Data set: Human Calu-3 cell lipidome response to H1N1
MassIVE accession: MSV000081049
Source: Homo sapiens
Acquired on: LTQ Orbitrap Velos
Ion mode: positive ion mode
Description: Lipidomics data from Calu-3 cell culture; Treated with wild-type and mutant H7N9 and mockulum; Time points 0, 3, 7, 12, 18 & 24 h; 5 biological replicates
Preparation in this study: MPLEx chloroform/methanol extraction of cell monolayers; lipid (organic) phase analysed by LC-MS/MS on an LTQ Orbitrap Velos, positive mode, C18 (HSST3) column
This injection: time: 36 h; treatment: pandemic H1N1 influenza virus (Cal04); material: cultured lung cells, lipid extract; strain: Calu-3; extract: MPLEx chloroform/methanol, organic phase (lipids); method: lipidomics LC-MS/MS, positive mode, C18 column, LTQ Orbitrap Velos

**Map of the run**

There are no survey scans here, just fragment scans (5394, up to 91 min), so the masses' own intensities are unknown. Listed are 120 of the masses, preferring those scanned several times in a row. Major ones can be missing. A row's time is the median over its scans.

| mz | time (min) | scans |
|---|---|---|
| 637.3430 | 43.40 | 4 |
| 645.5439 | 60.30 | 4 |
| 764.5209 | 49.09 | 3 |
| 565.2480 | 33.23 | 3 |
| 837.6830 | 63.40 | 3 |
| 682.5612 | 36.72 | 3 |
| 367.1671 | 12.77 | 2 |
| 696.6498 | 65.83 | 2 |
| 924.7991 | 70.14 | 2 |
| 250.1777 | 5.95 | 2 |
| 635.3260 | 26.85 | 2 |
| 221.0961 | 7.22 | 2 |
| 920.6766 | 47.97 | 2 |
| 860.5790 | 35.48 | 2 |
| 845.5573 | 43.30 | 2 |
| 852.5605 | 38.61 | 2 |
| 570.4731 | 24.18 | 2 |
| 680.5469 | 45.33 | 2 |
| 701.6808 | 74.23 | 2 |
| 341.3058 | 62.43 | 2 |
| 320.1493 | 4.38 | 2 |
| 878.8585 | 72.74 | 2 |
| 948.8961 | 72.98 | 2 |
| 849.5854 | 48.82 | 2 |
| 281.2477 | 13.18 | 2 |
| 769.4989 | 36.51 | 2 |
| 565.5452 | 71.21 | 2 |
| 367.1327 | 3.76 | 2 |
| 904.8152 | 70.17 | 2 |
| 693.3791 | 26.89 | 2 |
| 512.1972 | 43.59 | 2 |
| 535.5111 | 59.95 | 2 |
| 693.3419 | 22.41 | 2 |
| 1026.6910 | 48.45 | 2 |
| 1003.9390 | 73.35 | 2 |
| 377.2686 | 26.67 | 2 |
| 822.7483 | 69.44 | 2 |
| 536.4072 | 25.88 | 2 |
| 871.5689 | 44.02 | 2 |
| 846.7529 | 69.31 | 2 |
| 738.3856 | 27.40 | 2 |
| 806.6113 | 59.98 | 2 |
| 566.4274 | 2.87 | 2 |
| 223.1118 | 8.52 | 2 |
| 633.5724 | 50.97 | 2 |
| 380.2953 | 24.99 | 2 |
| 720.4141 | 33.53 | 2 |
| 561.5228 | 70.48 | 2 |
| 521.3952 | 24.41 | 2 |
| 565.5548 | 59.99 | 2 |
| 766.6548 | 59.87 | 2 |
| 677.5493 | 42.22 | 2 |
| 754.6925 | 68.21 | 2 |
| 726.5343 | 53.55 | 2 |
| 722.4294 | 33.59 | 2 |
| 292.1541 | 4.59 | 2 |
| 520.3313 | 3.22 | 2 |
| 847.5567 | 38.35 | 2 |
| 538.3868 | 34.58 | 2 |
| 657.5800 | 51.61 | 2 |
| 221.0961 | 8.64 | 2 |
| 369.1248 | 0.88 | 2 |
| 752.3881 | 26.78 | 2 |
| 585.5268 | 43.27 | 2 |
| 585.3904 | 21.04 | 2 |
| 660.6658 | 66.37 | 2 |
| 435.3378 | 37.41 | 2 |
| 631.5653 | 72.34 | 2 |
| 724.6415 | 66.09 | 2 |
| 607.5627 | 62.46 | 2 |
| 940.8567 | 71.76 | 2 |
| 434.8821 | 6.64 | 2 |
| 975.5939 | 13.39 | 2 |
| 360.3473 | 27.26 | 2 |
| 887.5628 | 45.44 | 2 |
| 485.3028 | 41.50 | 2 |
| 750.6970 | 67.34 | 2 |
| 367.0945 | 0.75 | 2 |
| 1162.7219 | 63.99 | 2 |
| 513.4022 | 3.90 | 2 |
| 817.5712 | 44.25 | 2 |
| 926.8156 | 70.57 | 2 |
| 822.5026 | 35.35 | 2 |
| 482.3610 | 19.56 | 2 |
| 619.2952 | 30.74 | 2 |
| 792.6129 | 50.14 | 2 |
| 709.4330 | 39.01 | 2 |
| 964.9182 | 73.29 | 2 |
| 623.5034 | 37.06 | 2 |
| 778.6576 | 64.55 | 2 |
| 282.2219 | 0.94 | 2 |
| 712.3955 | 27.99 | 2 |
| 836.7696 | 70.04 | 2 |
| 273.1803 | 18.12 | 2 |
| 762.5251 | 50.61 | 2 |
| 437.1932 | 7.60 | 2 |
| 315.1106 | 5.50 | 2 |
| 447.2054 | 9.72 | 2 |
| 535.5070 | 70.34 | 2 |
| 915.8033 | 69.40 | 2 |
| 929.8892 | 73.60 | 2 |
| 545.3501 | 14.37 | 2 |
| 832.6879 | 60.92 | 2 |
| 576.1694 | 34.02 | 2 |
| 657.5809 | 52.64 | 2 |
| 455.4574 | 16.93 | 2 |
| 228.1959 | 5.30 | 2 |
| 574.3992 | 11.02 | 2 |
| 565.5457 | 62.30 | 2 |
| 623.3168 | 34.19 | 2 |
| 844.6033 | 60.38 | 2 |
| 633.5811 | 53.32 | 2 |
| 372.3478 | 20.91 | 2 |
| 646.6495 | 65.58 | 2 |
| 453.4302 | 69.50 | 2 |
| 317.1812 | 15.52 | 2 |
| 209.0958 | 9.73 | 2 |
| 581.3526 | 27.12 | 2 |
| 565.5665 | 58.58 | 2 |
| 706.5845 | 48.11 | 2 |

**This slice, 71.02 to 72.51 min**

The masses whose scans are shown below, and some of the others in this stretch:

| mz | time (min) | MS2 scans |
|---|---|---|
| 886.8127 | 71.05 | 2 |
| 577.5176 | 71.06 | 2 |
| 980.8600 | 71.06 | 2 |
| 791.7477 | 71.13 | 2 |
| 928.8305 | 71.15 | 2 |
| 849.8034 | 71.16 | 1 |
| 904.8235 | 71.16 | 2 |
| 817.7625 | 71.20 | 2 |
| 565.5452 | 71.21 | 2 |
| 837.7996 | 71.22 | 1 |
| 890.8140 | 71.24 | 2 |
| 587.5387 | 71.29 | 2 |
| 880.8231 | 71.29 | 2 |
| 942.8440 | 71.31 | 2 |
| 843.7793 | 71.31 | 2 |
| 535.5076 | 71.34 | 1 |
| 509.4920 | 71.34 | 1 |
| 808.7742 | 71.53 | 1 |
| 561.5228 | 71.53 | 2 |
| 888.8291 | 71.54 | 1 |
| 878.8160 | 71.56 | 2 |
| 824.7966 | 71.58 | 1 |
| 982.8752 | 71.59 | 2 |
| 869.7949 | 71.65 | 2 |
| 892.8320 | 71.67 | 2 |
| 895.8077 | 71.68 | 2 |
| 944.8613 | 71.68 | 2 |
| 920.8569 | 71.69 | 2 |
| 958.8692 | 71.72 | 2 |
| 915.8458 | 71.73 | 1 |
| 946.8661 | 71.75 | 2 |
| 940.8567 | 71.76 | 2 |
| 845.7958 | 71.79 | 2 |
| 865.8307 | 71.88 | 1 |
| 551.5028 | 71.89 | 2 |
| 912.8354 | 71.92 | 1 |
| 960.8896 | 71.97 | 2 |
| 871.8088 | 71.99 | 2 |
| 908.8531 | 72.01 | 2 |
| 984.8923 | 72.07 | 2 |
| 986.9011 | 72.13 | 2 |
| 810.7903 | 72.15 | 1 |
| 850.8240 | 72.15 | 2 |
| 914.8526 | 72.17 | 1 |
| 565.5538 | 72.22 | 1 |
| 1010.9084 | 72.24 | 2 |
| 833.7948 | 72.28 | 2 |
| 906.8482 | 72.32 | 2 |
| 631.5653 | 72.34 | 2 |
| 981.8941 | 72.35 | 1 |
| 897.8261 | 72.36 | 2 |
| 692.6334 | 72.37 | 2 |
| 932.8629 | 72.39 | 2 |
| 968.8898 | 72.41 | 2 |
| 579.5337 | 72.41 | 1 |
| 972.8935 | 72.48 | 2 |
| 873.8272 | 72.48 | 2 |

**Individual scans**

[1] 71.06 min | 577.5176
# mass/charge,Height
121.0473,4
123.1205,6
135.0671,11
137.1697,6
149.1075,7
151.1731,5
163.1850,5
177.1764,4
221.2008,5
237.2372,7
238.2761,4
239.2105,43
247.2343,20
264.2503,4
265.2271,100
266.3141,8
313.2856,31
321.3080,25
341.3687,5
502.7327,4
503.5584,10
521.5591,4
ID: Composition C37H69O4+; not identified further. This scan alone may not settle the call.

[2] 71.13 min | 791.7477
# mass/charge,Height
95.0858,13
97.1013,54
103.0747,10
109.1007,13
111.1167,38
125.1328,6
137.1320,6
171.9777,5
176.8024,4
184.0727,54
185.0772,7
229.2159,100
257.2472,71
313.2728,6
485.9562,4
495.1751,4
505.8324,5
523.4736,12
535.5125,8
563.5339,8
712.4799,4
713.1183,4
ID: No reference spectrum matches. Formula: undetermined. Fragments with one fitting formula: 137.1320 C10H17+, 125.1328 C9H17+, 111.1167 C8H15+, 109.1007 C8H13+, 97.1013 C7H13+, 95.0858 C7H11+.

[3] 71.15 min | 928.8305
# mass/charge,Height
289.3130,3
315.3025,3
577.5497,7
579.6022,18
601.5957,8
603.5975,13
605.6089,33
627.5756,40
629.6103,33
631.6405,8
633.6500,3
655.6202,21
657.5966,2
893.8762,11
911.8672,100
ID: Ion formula probably C59H110NO6+.

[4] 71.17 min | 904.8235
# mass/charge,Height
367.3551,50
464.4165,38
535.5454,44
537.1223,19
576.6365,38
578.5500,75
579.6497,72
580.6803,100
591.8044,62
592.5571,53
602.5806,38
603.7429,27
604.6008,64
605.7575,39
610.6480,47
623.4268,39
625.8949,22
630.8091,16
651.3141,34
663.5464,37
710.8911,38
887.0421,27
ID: Ion formula probably C57H108NO6+. What was isolated is the M+2 isotope of that ion.

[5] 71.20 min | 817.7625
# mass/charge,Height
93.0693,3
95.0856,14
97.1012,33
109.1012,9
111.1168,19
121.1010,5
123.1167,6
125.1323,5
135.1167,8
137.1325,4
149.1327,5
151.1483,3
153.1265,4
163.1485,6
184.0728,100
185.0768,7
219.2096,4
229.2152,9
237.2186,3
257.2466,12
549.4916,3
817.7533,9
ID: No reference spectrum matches. Formula: undetermined. Fragments with one fitting formula: 163.1485 C12H19+, 149.1327 C11H17+, 135.1167 C10H15+, 125.1323 C9H17+, 123.1167 C9H15+, 121.1010 C9H13+, 111.1168 C8H15+, 109.1012 C8H13+, 97.1012 C7H13+, 95.0856 C7H11+.

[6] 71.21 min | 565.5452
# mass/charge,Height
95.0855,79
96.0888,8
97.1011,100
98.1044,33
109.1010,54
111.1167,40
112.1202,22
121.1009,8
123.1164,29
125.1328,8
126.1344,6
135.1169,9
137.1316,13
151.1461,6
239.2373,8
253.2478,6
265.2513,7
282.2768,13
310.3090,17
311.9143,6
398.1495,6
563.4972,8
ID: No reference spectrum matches. Ranked ion formulas (unconfirmed): C39H69N2+ 0.28. Fragments with one fitting formula: 137.1316 C10H17+, 135.1169 C10H15+, 125.1328 C9H17+, 123.1164 C9H15+, 121.1009 C9H13+, 111.1167 C8H15+, 109.1010 C8H13+, 97.1011 C7H13+, 95.0855 C7H11+.

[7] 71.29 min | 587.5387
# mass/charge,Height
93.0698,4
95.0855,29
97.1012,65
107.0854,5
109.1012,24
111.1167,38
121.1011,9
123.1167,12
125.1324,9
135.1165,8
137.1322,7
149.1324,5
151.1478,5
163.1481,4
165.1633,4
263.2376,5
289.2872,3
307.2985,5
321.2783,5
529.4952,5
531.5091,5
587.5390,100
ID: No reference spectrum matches. Ranked ion formulas (unconfirmed): C39H71O3+ 0.81. The first would be C39H70O3 as [M+H]+. Assuming C39H71O3+: fragment formulas: 529.4952 C36H65O2+, 321.2783 C21H37O2+, 307.2985 C21H39O+, 289.2872 C21H37+, 263.2376 C18H31O+, 165.1633 C12H21+, 163.1481 C12H19+, 151.1478 C11H19+, 149.1324 C11H17+, 137.1322 C10H17+, 135.1165 C10H15+, 125.1324 C9H17+, 123.1167 C9H15+, 121.1011 C9H13+, 111.1167 C8H15+, 109.1012 C8H13+, 107.0854 C8H11+, 97.1012 C7H13+, 95.0855 C7H11+, 93.0698 C7H9+.

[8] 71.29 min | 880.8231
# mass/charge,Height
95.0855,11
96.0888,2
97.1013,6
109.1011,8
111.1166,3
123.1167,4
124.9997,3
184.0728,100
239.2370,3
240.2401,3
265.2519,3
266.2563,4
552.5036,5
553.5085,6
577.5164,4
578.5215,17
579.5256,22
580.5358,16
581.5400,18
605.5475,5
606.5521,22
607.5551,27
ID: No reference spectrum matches. Formula: undetermined. Fragments with one fitting formula: 109.1011 C8H13+, 97.1013 C7H13+, 95.0855 C7H11+.

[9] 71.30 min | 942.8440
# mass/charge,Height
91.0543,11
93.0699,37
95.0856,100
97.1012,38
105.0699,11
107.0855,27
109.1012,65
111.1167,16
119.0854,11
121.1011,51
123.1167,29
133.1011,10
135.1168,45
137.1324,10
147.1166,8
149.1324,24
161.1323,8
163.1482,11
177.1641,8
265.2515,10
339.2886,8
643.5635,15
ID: Likely formula C60H108O6 ([M+NH4]+, ion C60H112NO6+). Class: Glycerolipids.
Assigned peaks:
643.5635: C42H75O4+
339.2886: C21H39O3+
265.2515: C18H33O+
177.1641: C13H21+
163.1482: C12H19+
161.1323: C12H17+
149.1324: C11H17+
147.1166: C11H15+
137.1324: C10H17+
135.1168: C10H15+
133.1011: C10H13+
123.1167: C9H15+
121.1011: C9H13+
119.0854: C9H11+
111.1167: C8H15+
109.1012: C8H13+
107.0855: C8H11+
105.0699: C8H9+
97.1012: C7H13+
95.0856: C7H11+
93.0699: C7H9+
91.0543: C7H7+

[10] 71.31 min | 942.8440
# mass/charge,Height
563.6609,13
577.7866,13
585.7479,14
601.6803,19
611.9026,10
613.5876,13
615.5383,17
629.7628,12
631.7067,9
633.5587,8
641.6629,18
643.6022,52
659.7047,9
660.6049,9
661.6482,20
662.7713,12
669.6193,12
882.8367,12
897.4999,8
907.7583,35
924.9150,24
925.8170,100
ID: Ion formula probably C60H112NO6+.

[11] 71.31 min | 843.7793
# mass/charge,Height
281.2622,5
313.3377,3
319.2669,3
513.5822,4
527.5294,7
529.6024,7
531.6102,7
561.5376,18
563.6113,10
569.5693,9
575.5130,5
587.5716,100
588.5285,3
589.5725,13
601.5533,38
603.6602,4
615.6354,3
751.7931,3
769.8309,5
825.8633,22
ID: Ion formula probably C55H103O5+. This scan alone may not settle the call.

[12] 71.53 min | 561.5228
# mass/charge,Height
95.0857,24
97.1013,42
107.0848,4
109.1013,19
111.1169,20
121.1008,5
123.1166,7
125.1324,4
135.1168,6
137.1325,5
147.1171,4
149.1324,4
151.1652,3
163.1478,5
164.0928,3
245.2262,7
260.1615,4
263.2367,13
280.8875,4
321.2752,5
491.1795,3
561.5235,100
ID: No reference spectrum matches. Ranked ion formulas (unconfirmed): C37H69O3+ 0.71. Assuming C37H69O3+: assigned product ions: 263.2367 C18H31O+, 245.2262 C18H29+, 163.1478 C12H19+, 149.1324 C11H17+, 147.1171 C11H15+, 137.1325 C10H17+, 135.1168 C10H15+, 125.1324 C9H17+, 123.1166 C9H15+, 121.1008 C9H13+, 111.1169 C8H15+, 109.1013 C8H13+, 107.0848 C8H11+, 97.1013 C7H13+, 95.0857 C7H11+.

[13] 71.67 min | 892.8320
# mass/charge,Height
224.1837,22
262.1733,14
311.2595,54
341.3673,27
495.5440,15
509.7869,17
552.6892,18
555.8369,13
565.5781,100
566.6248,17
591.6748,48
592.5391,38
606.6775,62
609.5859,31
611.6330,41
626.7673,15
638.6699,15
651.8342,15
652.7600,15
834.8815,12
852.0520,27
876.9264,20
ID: Ion formula probably C56H110NO6+.

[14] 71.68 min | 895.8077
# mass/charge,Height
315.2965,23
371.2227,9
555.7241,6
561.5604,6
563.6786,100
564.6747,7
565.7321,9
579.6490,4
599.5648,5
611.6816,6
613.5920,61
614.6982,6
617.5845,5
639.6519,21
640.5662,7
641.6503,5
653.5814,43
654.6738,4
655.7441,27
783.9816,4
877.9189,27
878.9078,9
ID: Ion formula probably C54H107N2O7+. Another ion of the same compound would help confirm this.

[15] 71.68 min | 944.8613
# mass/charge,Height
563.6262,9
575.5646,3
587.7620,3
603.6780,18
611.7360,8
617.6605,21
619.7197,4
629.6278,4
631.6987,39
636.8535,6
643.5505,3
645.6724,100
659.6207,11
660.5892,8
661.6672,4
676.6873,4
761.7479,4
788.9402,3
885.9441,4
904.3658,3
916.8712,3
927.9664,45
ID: Ion formula probably C60H114NO6+.

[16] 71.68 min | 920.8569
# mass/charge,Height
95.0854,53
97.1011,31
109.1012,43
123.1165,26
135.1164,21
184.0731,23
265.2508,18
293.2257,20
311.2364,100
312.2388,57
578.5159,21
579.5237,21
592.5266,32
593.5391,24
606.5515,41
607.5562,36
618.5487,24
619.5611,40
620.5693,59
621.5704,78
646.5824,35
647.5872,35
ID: Ion formula probably C58H112NO6+. Class: Glycerolipids. What was isolated is the M+2 isotope of that ion.

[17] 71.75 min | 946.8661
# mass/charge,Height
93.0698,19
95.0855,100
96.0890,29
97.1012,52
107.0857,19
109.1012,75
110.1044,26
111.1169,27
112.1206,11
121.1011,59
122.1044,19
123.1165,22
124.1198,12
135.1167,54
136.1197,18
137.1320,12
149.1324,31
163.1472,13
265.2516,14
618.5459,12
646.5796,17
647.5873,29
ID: Ion formula probably C60H114NO6+. What was isolated is the M+2 isotope of that ion.

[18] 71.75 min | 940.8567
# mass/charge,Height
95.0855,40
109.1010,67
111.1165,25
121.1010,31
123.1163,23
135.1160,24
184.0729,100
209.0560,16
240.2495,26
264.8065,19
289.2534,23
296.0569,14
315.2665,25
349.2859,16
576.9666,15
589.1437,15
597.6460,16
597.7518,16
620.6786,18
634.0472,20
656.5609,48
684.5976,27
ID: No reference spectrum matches. Formula: undetermined. Fragments with one fitting formula: 135.1160 C10H15+, 123.1163 C9H15+, 121.1010 C9H13+, 111.1165 C8H15+, 109.1010 C8H13+, 95.0855 C7H11+.

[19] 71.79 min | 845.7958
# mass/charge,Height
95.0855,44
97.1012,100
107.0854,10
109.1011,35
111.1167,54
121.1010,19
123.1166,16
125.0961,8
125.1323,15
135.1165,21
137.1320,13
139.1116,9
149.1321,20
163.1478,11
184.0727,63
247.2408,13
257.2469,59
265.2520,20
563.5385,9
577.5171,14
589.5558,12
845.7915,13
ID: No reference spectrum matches. Formula: undetermined. Fragments with one fitting formula: 163.1478 C12H19+, 149.1321 C11H17+, 137.1320 C10H17+, 135.1165 C10H15+, 125.1323 C9H17+, 125.0961 C8H13O+, 123.1166 C9H15+, 121.1010 C9H13+, 111.1167 C8H15+, 109.1011 C8H13+, 107.0854 C8H11+, 97.1012 C7H13+, 95.0855 C7H11+.

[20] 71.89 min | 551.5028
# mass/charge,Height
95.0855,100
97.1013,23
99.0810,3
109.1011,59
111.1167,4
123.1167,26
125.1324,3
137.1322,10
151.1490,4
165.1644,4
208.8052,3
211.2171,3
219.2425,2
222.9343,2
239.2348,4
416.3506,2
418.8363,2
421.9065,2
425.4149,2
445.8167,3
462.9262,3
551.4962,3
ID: Composition C35H67O4+; not identified further. Class: Glycerolipids.
Assigned peaks:
151.1490: C11H19+
137.1322: C10H17+
123.1167: C9H15+
111.1167: C8H15+
109.1011: C8H13+
97.1013: C7H13+
95.0855: C7H11+

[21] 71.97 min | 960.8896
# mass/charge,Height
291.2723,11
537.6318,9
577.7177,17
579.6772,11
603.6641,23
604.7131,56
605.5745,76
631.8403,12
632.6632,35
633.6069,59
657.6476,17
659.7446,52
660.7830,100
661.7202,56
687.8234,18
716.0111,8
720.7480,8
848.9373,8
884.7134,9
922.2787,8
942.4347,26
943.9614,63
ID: Ion formula probably C61H116NO6+. What was isolated is the M+2 isotope of that ion.

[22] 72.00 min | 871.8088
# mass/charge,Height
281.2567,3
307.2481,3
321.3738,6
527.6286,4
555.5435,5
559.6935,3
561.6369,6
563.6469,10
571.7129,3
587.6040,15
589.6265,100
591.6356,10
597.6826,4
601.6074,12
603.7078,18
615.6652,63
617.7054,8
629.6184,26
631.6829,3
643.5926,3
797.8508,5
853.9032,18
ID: Ion formula probably C57H107O5+. This scan alone may not settle the call.

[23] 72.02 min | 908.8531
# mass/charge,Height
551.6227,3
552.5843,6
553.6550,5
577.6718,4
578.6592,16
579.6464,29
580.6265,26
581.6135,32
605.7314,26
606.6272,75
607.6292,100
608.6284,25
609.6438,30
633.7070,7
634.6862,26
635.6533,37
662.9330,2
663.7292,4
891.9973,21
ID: Ion formula probably C57H112NO6+. What was isolated is the M+2 isotope of that ion.

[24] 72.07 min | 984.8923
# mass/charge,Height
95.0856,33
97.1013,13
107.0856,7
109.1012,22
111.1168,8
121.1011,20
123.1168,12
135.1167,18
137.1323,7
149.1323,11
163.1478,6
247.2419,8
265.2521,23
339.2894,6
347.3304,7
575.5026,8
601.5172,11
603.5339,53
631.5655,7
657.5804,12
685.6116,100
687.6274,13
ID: Lipid: TG 60:4 (C63H114O6, [M+NH4]+).
Assigned peaks:
687.6274: C45H83O4+
685.6116: C45H81O4+
657.5804: C43H77O4+
631.5655: C41H75O4+
603.5339: C39H71O4+
601.5172: C39H69O4+
575.5026: C37H67O4+
347.3304: C24H43O+
339.2894: C21H39O3+
265.2521: C18H33O+
247.2419: C18H31+
163.1478: C12H19+
149.1323: C11H17+
137.1323: C10H17+
135.1167: C10H15+
123.1168: C9H15+
121.1011: C9H13+
111.1168: C8H15+
109.1012: C8H13+
107.0856: C8H11+
97.1013: C7H13+
95.0856: C7H11+

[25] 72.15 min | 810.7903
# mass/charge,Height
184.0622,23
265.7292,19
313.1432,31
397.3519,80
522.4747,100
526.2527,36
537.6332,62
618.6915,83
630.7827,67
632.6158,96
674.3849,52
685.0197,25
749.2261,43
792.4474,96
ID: Ion formula probably C51H104NO5+. This scan alone may not settle the call.

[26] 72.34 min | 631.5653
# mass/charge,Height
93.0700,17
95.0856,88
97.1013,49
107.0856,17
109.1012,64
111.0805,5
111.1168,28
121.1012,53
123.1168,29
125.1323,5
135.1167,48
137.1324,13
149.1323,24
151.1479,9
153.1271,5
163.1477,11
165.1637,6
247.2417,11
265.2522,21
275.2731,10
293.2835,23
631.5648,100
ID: Composition C41H75O4+; not identified further. Class: Glycerolipids.
Assigned peaks:
631.5648: precursor
293.2835: C20H37O+
275.2731: C20H35+
265.2522: C18H33O+
247.2417: C18H31+
165.1637: C12H21+
163.1477: C12H19+
153.1271: C10H17O+
151.1479: C11H19+
149.1323: C11H17+
137.1324: C10H17+
135.1167: C10H15+
125.1323: C9H17+
123.1168: C9H15+
121.1012: C9H13+
111.1168: C8H15+
111.0805: C7H11O+
109.1012: C8H13+
107.0856: C8H11+
97.1013: C7H13+
95.0856: C7H11+
93.0700: C7H9+

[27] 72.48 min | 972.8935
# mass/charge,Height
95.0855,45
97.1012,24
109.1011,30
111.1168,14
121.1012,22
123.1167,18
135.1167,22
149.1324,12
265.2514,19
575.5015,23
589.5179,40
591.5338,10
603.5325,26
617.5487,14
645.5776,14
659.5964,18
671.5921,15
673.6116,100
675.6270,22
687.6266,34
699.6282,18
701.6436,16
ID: triacylglycerol; TG 59:3; C62H114O6; [M+NH4]+.
Assigned peaks:
701.6436: C46H85O4+
699.6282: C46H83O4+
687.6266: C45H83O4+
675.6270: C44H83O4+
673.6116: C44H81O4+
659.5964: C43H79O4+
645.5776: C42H77O4+
617.5487: C40H73O4+
603.5325: C39H71O4+
591.5338: C38H71O4+
589.5179: C38H69O4+
575.5015: C37H67O4+
265.2514: C18H33O+
149.1324: C11H17+
135.1167: C10H15+
123.1167: C9H15+
121.1012: C9H13+
111.1168: C8H15+
109.1011: C8H13+
97.1012: C7H13+
95.0855: C7H11+

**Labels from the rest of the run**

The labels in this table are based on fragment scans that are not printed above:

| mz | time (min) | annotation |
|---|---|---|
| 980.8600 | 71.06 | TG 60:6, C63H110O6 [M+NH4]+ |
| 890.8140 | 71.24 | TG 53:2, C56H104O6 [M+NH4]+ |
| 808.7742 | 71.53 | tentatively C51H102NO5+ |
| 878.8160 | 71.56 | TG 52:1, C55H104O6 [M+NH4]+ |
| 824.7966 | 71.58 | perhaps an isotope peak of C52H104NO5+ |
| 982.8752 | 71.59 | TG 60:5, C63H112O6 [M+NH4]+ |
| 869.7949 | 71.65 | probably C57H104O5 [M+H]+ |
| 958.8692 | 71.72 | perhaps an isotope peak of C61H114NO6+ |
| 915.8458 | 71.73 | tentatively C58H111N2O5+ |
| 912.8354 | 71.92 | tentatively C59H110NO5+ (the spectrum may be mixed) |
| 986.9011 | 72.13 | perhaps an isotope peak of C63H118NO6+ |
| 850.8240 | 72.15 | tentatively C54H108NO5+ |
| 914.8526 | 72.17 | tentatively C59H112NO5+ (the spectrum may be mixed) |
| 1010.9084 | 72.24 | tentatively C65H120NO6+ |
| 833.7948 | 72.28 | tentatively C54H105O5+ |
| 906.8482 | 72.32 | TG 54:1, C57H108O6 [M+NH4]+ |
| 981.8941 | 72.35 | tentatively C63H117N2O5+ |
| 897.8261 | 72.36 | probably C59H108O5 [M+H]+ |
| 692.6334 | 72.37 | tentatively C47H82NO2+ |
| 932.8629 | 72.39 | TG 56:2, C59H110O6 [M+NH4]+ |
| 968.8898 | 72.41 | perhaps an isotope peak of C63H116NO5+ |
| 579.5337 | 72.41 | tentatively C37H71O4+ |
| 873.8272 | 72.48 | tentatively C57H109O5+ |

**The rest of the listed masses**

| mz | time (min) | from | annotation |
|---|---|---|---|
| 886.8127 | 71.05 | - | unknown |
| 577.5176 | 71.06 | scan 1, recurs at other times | probably C37H69O4+ (perhaps background, or a peak's tail) |
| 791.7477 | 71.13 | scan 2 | unknown |
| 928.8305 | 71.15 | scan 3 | tentatively C59H110NO6+ |
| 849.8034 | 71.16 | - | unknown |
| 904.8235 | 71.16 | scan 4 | perhaps an isotope peak of C57H108NO6+ |
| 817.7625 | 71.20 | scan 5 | unknown |
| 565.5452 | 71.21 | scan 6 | unknown |
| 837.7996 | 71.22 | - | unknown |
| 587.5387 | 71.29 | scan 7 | unknown |
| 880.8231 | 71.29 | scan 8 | unknown |
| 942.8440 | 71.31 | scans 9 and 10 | probably C60H108O6 [M+NH4]+ |
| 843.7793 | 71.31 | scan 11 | tentatively C55H103O5+ |
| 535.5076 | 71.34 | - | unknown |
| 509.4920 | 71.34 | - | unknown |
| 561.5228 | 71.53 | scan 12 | unknown |
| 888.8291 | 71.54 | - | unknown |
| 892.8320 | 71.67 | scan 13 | tentatively C56H110NO6+ |
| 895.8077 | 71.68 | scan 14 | tentatively C54H107N2O7+ |
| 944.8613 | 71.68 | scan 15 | tentatively C60H114NO6+ |
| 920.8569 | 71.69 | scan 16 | perhaps an isotope peak of C58H112NO6+ |
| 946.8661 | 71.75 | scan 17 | perhaps an isotope peak of C60H114NO6+ |
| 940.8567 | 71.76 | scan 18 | unknown |
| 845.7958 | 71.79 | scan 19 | unknown |
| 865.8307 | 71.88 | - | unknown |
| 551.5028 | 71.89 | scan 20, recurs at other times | C35H67O4+ (perhaps background, or a peak's tail) |
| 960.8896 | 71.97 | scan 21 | perhaps an isotope peak of C61H116NO6+ |
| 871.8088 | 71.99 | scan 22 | tentatively C57H107O5+ |
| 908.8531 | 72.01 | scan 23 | perhaps an isotope peak of C57H112NO6+ |
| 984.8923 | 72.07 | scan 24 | TG 60:4, C63H114O6 [M+NH4]+ |
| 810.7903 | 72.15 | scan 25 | tentatively C51H104NO5+ |
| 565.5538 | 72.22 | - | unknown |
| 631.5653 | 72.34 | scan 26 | C41H75O4+ |
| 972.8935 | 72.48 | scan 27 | TG 59:3, C62H114O6 [M+NH4]+ |